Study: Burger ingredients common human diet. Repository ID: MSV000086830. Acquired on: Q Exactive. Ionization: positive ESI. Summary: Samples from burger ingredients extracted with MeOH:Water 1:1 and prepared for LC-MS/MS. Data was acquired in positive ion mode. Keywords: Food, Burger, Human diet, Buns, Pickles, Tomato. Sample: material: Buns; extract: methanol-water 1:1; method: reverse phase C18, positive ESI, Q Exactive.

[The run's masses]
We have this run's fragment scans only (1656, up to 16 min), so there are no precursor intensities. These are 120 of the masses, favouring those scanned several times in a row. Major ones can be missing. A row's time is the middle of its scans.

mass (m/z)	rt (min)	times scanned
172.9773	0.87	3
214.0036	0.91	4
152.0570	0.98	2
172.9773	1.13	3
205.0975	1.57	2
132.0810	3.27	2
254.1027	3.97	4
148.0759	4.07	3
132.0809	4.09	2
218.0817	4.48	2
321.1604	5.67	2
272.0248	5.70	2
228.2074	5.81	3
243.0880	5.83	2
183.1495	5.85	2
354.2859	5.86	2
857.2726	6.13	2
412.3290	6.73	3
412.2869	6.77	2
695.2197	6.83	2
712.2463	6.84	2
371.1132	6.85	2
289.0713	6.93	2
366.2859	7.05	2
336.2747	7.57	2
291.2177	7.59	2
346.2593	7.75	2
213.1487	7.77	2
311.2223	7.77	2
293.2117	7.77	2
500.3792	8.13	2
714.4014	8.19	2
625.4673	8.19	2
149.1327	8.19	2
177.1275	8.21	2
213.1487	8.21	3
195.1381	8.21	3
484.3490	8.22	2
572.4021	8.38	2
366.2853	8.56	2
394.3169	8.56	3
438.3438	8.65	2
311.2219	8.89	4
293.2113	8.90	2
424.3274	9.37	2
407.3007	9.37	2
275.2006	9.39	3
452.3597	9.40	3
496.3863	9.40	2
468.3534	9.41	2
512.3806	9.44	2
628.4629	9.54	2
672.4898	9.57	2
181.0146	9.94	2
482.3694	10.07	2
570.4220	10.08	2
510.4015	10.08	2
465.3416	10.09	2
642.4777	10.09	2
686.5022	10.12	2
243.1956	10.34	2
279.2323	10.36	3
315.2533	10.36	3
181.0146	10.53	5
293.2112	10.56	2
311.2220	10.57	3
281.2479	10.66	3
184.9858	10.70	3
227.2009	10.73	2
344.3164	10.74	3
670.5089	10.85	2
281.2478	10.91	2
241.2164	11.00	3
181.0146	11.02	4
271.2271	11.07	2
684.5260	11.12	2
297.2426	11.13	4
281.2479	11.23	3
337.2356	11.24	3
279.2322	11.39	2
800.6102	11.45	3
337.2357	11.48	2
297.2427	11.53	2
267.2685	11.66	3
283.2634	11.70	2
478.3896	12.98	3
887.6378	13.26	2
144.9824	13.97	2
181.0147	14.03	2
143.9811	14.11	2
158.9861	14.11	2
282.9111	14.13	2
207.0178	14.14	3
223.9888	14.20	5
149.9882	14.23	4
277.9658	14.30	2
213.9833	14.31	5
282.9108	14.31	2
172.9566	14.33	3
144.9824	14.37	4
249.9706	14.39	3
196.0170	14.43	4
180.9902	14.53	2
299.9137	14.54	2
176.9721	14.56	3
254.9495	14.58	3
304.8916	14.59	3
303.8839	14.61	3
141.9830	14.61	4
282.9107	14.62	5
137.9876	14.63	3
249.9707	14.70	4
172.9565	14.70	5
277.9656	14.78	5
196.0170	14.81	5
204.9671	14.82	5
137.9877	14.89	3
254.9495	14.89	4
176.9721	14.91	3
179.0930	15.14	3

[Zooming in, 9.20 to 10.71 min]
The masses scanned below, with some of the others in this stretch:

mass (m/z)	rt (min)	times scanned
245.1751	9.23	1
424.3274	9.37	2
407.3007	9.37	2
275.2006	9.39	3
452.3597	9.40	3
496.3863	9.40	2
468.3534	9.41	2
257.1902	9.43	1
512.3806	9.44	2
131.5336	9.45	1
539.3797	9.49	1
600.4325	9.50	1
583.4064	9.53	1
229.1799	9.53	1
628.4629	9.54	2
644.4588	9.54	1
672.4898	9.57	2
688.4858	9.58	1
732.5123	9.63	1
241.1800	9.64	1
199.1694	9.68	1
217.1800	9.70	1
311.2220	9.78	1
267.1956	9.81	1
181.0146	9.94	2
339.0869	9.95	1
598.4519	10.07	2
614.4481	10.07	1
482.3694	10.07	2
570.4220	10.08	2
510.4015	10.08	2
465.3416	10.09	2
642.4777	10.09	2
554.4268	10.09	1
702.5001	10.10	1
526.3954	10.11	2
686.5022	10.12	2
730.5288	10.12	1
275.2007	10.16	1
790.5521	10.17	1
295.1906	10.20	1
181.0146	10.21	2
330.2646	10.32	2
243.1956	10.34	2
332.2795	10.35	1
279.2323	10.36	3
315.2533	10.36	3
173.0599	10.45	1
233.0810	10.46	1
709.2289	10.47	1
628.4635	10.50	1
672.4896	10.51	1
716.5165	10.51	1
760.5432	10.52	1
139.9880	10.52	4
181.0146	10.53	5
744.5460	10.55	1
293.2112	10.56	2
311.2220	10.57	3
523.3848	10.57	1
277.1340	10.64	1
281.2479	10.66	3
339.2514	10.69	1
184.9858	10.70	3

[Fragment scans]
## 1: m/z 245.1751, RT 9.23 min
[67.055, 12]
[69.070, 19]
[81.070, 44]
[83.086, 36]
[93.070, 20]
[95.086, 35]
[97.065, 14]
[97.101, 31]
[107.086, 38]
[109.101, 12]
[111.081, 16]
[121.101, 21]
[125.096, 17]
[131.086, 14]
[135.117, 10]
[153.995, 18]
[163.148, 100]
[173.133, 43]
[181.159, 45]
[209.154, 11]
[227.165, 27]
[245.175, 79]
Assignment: Fragment formulas: 181.159 C12H21O+, 163.148 C12H19+. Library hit: Brassylic acid; C13H24O4; [M+H]+; O=C(O)CCCCCCCCCCCC(=O)O. In shorthand, FA 13:1;O2. The spectrum does not place double bonds or branches. Class: Lipids and lipid-like molecules / Fatty Acyls.

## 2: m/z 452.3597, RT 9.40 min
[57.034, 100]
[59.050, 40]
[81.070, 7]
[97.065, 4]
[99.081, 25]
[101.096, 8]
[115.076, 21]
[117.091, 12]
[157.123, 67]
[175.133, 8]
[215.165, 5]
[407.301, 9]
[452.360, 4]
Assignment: Assigned product ions: 157.123 C9H17O2+, 117.091 C6H13O2+, 115.076 C6H11O2+, 99.081 C6H11O+, 59.050 C3H7O+, 57.034 C3H5O+. Ion C23H50NO7+, likely [M+NH4]+ of C23H46O7; structure open. (p = 0.92) Likely class: Organooxygen compounds.

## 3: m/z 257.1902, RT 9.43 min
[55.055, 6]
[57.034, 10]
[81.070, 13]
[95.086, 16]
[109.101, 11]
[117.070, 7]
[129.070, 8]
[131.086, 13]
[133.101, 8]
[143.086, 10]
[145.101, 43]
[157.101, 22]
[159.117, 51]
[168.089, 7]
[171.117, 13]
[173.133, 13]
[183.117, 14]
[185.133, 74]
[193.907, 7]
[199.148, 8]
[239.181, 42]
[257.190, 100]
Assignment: Composition C18H25O+; not identified further. (p = 1.00)

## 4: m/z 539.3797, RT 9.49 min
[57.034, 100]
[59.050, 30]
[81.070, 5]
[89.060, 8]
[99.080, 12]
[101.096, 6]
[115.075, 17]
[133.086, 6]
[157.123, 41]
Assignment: Fragments: 157.123 C9H17O2+, 115.075 C6H11O2+, 59.050 C3H7O+, 57.034 C3H5O+. Ion formula probably C27H55O10+. (p = 0.89).
Ranked candidates for C27H54O10 [M+H]+:
  14% C=CCOCC(C)OCC(C)OCC(C)OCC(C)OCC(C)OCC(C)OCCOCCOCCO (in silico)
  86% something else

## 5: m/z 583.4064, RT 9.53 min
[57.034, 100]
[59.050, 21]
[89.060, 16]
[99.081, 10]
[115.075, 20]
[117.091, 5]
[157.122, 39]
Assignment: Composition C29H59O11+; not identified further. Another ion of the same compound would help confirm this. (p = 0.90)

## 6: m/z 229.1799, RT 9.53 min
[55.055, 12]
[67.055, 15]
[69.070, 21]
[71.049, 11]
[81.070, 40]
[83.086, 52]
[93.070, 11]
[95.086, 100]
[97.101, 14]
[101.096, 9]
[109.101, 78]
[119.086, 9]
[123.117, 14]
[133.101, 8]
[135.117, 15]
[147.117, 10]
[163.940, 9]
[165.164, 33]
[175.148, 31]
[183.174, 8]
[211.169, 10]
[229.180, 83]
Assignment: Fragments: 109.101 C8H13+, 95.086 C7H11+, 83.086 C6H11+. Composition C13H25O3+; not identified further. (p = 1.00) Likely class: Fatty Acyls.

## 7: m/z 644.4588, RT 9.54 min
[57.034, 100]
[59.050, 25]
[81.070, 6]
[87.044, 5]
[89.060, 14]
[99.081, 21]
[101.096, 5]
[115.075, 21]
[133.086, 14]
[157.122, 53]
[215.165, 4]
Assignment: Assigned product ions: 157.122 C9H17O2+, 57.034 C3H5O+. Ion C31H66NO12+, likely [M+NH4]+ of C31H62O12; structure open. (p = 0.92). Likely class: Organooxygen compounds.
Ranked candidates for C31H62O12 [M+NH4]+:
  10% C=CCOCC(C)OCC(C)OCC(C)OCC(C)OCC(C)OCC(C)OCCOCCOCCOCCOCCO (in silico)
  90% something else

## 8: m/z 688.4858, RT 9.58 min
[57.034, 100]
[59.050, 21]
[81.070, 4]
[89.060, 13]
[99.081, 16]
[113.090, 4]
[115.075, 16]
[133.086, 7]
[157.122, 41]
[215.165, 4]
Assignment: Peaks explained: 157.122 C9H17O2+, 57.034 C3H5O+. Ion C33H70NO13+, likely [M+NH4]+ of C33H66O13; structure open. (p = 0.96) Likely class: Organooxygen compounds.

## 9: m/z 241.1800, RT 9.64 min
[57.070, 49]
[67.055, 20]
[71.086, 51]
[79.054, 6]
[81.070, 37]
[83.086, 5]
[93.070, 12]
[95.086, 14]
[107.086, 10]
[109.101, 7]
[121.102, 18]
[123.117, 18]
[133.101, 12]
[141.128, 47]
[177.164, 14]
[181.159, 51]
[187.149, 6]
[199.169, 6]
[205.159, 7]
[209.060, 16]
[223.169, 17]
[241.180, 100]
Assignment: Fragment formulas: 181.159 C12H21O+, 71.086 C5H11+, 57.070 C4H9+. Composition C14H25O3+; not identified further. (p = 1.00).
Ranked candidates for C14H26O4 [M+H-H2O]+:
  9% CCCCCCCCC(=O)CCC(O)CC(=O)O (in silico)
  4% 6-hydroxy-4-oxotetradecanoic acid, CCCCCCCCC(O)CC(=O)CCC(=O)O
  87% something else

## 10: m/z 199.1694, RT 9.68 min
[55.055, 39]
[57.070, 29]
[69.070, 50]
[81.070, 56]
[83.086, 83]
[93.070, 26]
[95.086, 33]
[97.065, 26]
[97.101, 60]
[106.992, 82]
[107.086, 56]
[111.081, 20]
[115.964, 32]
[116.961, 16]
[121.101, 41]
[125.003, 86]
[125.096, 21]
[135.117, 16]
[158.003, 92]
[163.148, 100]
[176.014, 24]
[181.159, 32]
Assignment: Composition C12H23O2+; not identified further. (p = 1.00)

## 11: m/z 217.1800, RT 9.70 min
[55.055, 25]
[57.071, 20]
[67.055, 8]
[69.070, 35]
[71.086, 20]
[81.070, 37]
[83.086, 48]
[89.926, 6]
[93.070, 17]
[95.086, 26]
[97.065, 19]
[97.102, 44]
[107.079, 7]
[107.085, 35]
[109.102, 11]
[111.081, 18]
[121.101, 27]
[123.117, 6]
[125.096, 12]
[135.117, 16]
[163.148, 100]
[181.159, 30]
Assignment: Peaks explained: 163.148 C12H19+, 107.085 C8H11+, 97.102 C7H13+, 83.086 C6H11+, 81.070 C6H9+, 69.070 C5H9+. Ion C12H25O3+, likely [M+H]+ of C12H24O3; structure open. (p = 0.99) Likely class: Fatty Acyls.

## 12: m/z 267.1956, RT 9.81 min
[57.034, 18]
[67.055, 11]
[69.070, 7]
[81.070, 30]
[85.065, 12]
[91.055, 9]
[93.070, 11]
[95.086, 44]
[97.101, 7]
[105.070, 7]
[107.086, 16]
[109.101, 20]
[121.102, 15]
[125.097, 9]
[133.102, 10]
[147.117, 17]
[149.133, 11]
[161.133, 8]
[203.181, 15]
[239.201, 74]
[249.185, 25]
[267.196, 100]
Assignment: Assigned ions: 249.185 C16H25O2+, 239.201 C15H27O2+, 109.101 C8H13+, 95.086 C7H11+, 81.070 C6H9+, 57.034 C3H5O+. Composition C16H27O3+; not identified further. (p = 0.99)

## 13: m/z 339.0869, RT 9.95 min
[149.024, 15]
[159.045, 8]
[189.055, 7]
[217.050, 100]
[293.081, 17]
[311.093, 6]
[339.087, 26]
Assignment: Fragments: 311.093 C18H15O5+, 293.081 C18H13O4+, 217.050 C12H9O4+, 189.055 C11H9O3+, 159.045 C10H7O2+, 149.024 C8H5O3+. Composition C19H15O6+; not identified further. (p = 1.00)

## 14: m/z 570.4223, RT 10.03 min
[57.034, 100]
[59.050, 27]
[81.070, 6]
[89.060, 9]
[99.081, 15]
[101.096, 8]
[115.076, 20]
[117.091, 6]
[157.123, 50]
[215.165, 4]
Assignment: Peaks explained: 157.123 C9H17O2+, 57.034 C3H5O+. Ion C28H60NO10+, likely [M+NH4]+ of C28H56O10; structure open. (p = 0.93)

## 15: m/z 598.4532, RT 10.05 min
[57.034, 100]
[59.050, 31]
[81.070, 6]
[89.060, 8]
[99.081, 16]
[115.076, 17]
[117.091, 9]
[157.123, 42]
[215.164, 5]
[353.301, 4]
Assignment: Fragment formulas: 157.123 C9H17O2+, 115.076 C6H11O2+, 59.050 C3H7O+, 57.034 C3H5O+. Ion C30H64NO10+, likely [M+NH4]+ of C30H60O10; structure open. (p = 0.95). Likely class: Organooxygen compounds.
Ranked candidates for C30H60O10 [M+NH4]+:
  18% C=CCOCC(C)OCC(C)OCC(C)OCC(C)OCC(C)OCC(C)OCC(C)OCC(C)OCC(C)O (in silico)
  5% C=CCOC(C)COC(C)COC(C)COC(C)COC(C)COC(C)COC(C)COC(C)COC(C)CO (in silico)
  77% something else

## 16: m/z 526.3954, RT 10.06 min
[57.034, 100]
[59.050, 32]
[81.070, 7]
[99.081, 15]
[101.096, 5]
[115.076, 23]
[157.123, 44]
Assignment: Peaks explained: 157.123 C9H17O2+, 57.034 C3H5O+. Ion C26H56NO9+, likely [M+NH4]+ of C26H52O9; structure open. (p = 0.91) Likely class: Organooxygen compounds.

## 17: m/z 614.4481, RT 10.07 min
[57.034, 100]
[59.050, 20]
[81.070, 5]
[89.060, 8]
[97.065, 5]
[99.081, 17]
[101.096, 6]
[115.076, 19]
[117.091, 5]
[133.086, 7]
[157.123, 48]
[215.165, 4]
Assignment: Peaks explained: 157.123 C9H17O2+, 57.034 C3H5O+. Ion C30H64NO11+, likely [M+NH4]+ of C30H60O11; structure open. (p = 0.96).
Ranked candidates for C30H60O11 [M+NH4]+:
  7% C=CCOCC(C)OCC(C)OCC(C)OCC(C)OCC(C)OCC(C)OCC(C)OCCOCCOCCO (in silico)
  3% CC(O)COC(C)COC(C)COC(C)COC(C)COC(C)COC(C)COC(C)COC(C)COCC1CO1 (in silico)
  90% something else

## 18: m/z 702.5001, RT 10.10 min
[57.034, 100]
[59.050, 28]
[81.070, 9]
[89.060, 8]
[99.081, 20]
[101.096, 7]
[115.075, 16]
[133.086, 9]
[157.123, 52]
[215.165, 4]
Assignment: Fragment formulas: 157.123 C9H17O2+, 115.075 C6H11O2+, 99.081 C6H11O+, 81.070 C6H9+, 59.050 C3H7O+, 57.034 C3H5O+. Ion C34H72NO13+, likely [M+NH4]+ of C34H68O13; structure open. (p = 0.95)

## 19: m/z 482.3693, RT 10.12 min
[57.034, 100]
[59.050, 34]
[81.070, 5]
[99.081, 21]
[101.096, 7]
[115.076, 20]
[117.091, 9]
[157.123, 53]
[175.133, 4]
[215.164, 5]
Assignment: Fragments: 157.123 C9H17O2+, 117.091 C6H13O2+, 115.076 C6H11O2+, 99.081 C6H11O+, 59.050 C3H7O+, 57.034 C3H5O+. Ion C24H52NO8+, likely [M+NH4]+ of C24H48O8; structure open. (p = 0.88). Likely class: Organooxygen compounds.
Ranked candidates for C24H48O8 [M+NH4]+:
  22% C=CCOCC(C)OCC(C)OCC(C)OCC(C)OCC(C)OCC(C)OCC(C)O (in silico)
  78% something else

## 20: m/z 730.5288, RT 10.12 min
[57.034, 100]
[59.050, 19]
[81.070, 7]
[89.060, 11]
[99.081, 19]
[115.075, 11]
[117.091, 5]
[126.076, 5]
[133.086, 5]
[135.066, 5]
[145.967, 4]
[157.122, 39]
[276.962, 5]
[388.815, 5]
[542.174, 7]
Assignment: Fragments: 157.122 C9H17O2+, 99.081 C6H11O+, 59.050 C3H7O+, 57.034 C3H5O+. Ion C36H76NO13+, likely [M+NH4]+ of C36H72O13; structure open. (p = 0.90).
Ranked candidates for C36H72O13 [M+NH4]+:
  5% CC(O)COC(C)COC(C)COC(C)COC(C)COC(C)COC(C)COC(C)COC(C)COC(C)COC(C)COCC1CO1 (in silico)
  4% CC(CO)OCC(C)OCC(C)OCC(C)OCC(C)OCC(C)OCC(C)OCC(C)OCC(C)OCC(C)OCC(C)OCC1CO1 (in silico)
  3% C=CCOCC(C)OCC(C)OCC(C)OCC(C)OCC(C)OCC(C)OCC(C)OCC(C)OCC(C)OCCOCCOCCO (in silico)
  88% something else

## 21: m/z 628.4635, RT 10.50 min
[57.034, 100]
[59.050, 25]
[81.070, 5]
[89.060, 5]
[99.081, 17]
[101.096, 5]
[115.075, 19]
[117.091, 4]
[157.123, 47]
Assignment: Assigned ions: 157.123 C9H17O2+, 59.050 C3H7O+, 57.034 C3H5O+. Ion C31H66NO11+, likely [M+NH4]+ of C31H62O11; structure open. (p = 0.84)

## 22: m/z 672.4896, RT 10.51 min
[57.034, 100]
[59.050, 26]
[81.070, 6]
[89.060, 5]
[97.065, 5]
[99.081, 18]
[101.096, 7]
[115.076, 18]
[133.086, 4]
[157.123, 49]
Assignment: Assigned product ions: 157.123 C9H17O2+, 99.081 C6H11O+, 59.050 C3H7O+, 57.034 C3H5O+. Ion C33H70NO12+, likely [M+NH4]+ of C33H66O12; structure open. (p = 0.83).
Ranked candidates for C33H66O12 [M+NH4]+:
  5% CC(O)COC(C)COC(C)COC(C)COC(C)COC(C)COC(C)COC(C)COC(C)COC(C)COCC1CO1 (in silico)
  5% C=CCOCC(C)OCC(C)OCC(C)OCC(C)OCC(C)OCC(C)OCC(C)OCC(C)OCCOCCOCCO (in silico)
  90% something else

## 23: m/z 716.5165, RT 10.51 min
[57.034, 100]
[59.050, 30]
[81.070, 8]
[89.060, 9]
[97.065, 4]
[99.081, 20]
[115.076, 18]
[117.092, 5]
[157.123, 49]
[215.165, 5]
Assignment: Assigned product ions: 157.123 C9H17O2+, 99.081 C6H11O+, 59.050 C3H7O+, 57.034 C3H5O+. Ion formula probably C35H74NO13+. (p = 0.66)

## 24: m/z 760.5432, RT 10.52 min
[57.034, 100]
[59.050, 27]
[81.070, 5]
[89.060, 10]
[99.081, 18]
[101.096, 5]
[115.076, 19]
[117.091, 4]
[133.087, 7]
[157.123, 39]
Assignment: Assigned product ions: 157.123 C9H17O2+, 115.076 C6H11O2+, 99.081 C6H11O+, 89.060 C4H9O2+, 59.050 C3H7O+, 57.034 C3H5O+. Ion formula probably C37H78NO14+. (p = 0.70)

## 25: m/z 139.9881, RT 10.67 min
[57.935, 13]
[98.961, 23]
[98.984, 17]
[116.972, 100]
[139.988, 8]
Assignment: Reads as inorganic or metal-containing ion. (p = 0.80)

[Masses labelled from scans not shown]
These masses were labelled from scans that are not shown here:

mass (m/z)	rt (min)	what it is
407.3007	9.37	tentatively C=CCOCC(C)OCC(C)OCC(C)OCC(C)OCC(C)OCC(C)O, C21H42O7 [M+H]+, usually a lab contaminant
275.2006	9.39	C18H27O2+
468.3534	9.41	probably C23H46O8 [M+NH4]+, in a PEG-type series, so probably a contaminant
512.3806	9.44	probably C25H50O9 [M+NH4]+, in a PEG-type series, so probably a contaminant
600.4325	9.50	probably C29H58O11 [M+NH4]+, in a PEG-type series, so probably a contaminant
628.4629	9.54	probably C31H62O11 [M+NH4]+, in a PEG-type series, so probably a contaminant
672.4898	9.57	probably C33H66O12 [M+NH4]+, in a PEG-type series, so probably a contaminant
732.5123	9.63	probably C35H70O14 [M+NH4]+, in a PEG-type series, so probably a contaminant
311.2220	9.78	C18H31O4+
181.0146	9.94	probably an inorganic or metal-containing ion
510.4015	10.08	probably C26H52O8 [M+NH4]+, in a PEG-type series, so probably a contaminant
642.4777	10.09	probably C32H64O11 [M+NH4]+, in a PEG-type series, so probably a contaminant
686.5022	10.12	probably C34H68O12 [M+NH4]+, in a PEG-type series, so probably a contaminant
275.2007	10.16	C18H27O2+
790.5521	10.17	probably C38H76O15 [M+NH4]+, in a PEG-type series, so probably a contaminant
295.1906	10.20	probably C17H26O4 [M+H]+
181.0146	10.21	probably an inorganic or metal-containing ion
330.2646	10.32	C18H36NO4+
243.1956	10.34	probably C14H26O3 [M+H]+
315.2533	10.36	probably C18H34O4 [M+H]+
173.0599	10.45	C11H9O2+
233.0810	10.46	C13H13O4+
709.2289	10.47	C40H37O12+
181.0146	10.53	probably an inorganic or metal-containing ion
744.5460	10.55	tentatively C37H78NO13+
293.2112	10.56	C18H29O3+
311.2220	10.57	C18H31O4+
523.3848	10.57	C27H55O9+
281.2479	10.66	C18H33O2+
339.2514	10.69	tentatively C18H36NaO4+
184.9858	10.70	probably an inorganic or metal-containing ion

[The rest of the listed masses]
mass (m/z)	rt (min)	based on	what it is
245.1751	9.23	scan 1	putatively Brassylic acid or an isomer, C13H24O4 [M+H]+, usually a lab contaminant
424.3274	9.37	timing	probably [M+NH4]+ of the molecule that gives 407.3007 (tentatively C=CCOCC(C)OCC(C)OCC(C)OCC(C)OCC(C)OCC(C)O), usually a lab contaminant
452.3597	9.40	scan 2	probably C23H46O7 [M+NH4]+, in a PEG-type series, so probably a contaminant
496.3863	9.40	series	probably a PEG-type polymer or detergent, in a series 44.026 Da apart in neutral mass
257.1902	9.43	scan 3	C18H25O+
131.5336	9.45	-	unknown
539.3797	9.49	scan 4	tentatively C27H55O10+
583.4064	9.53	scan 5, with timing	probably [M+H]+ of the molecule that gives 600.4325 (C29H58O11), in a PEG-type series, so probably a contaminant
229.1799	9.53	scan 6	C13H25O3+
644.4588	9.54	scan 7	probably C31H62O12 [M+NH4]+, in a PEG-type series, so probably a contaminant
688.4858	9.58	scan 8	probably C33H66O13 [M+NH4]+, in a PEG-type series, so probably a contaminant
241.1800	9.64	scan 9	C14H25O3+
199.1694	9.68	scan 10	C12H23O2+
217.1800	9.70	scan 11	probably C12H24O3 [M+H]+
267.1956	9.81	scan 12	C16H27O3+
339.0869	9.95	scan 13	C19H15O6+
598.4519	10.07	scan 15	probably C30H60O10 [M+NH4]+, in a PEG-type series, so probably a contaminant
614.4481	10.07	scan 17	probably C30H60O11 [M+NH4]+, in a PEG-type series, so probably a contaminant
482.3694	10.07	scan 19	probably C24H48O8 [M+NH4]+, in a PEG-type series, so probably a contaminant
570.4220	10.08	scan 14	probably C28H56O10 [M+NH4]+, in a PEG-type series, so probably a contaminant
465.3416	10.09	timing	probably [M+H]+ of the molecule that gives 482.3694 (C24H48O8), in a PEG-type series, so probably a contaminant
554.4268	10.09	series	probably a PEG-type polymer or detergent, in a series 44.026 Da apart in neutral mass
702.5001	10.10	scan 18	probably C34H68O13 [M+NH4]+, in a PEG-type series, so probably a contaminant
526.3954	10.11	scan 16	probably C26H52O9 [M+NH4]+, in a PEG-type series, so probably a contaminant
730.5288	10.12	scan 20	probably C36H72O13 [M+NH4]+, in a PEG-type series, so probably a contaminant
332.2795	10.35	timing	probably [M+NH4]+ of the molecule that gives 315.2533 (C18H34O4)
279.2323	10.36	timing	probably [M+H-2H2O]+ of the molecule that gives 315.2533 (C18H34O4)
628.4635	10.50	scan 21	probably C31H62O11 [M+NH4]+, in a PEG-type series, so probably a contaminant
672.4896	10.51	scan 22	probably C33H66O12 [M+NH4]+, in a PEG-type series, so probably a contaminant
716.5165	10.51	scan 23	tentatively C35H74NO13+, in a PEG-type series, so probably a contaminant
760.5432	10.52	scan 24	tentatively C37H78NO14+, in a PEG-type series, so probably a contaminant
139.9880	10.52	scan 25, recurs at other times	probably an inorganic or metal-containing ion (perhaps background, or a peak's tail)
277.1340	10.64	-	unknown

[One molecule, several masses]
- At 9.37 min, 2 masses probably come from one molecule, tentatively C=CCOCC(C)OCC(C)OCC(C)OCC(C)OCC(C)OCC(C)O (C21H42O7), usually a lab contaminant: 407.3007 [M+H]+ and 424.3274 [M+NH4]+.
- At 9.50 min, 2 masses probably come from one molecule, C29H58O11, in a PEG-type series, so probably a contaminant: 600.4325 [M+NH4]+ and 583.4064 [M+H]+.
- At 10.07 min, 2 masses probably come from one molecule, C24H48O8, in a PEG-type series, so probably a contaminant: 482.3694 [M+NH4]+ and 465.3416 [M+H]+.
- At 10.36 min, 3 masses probably come from one molecule, C18H34O4: 315.2533 [M+H]+, 332.2795 [M+NH4]+ and 279.2323 [M+H-2H2O]+.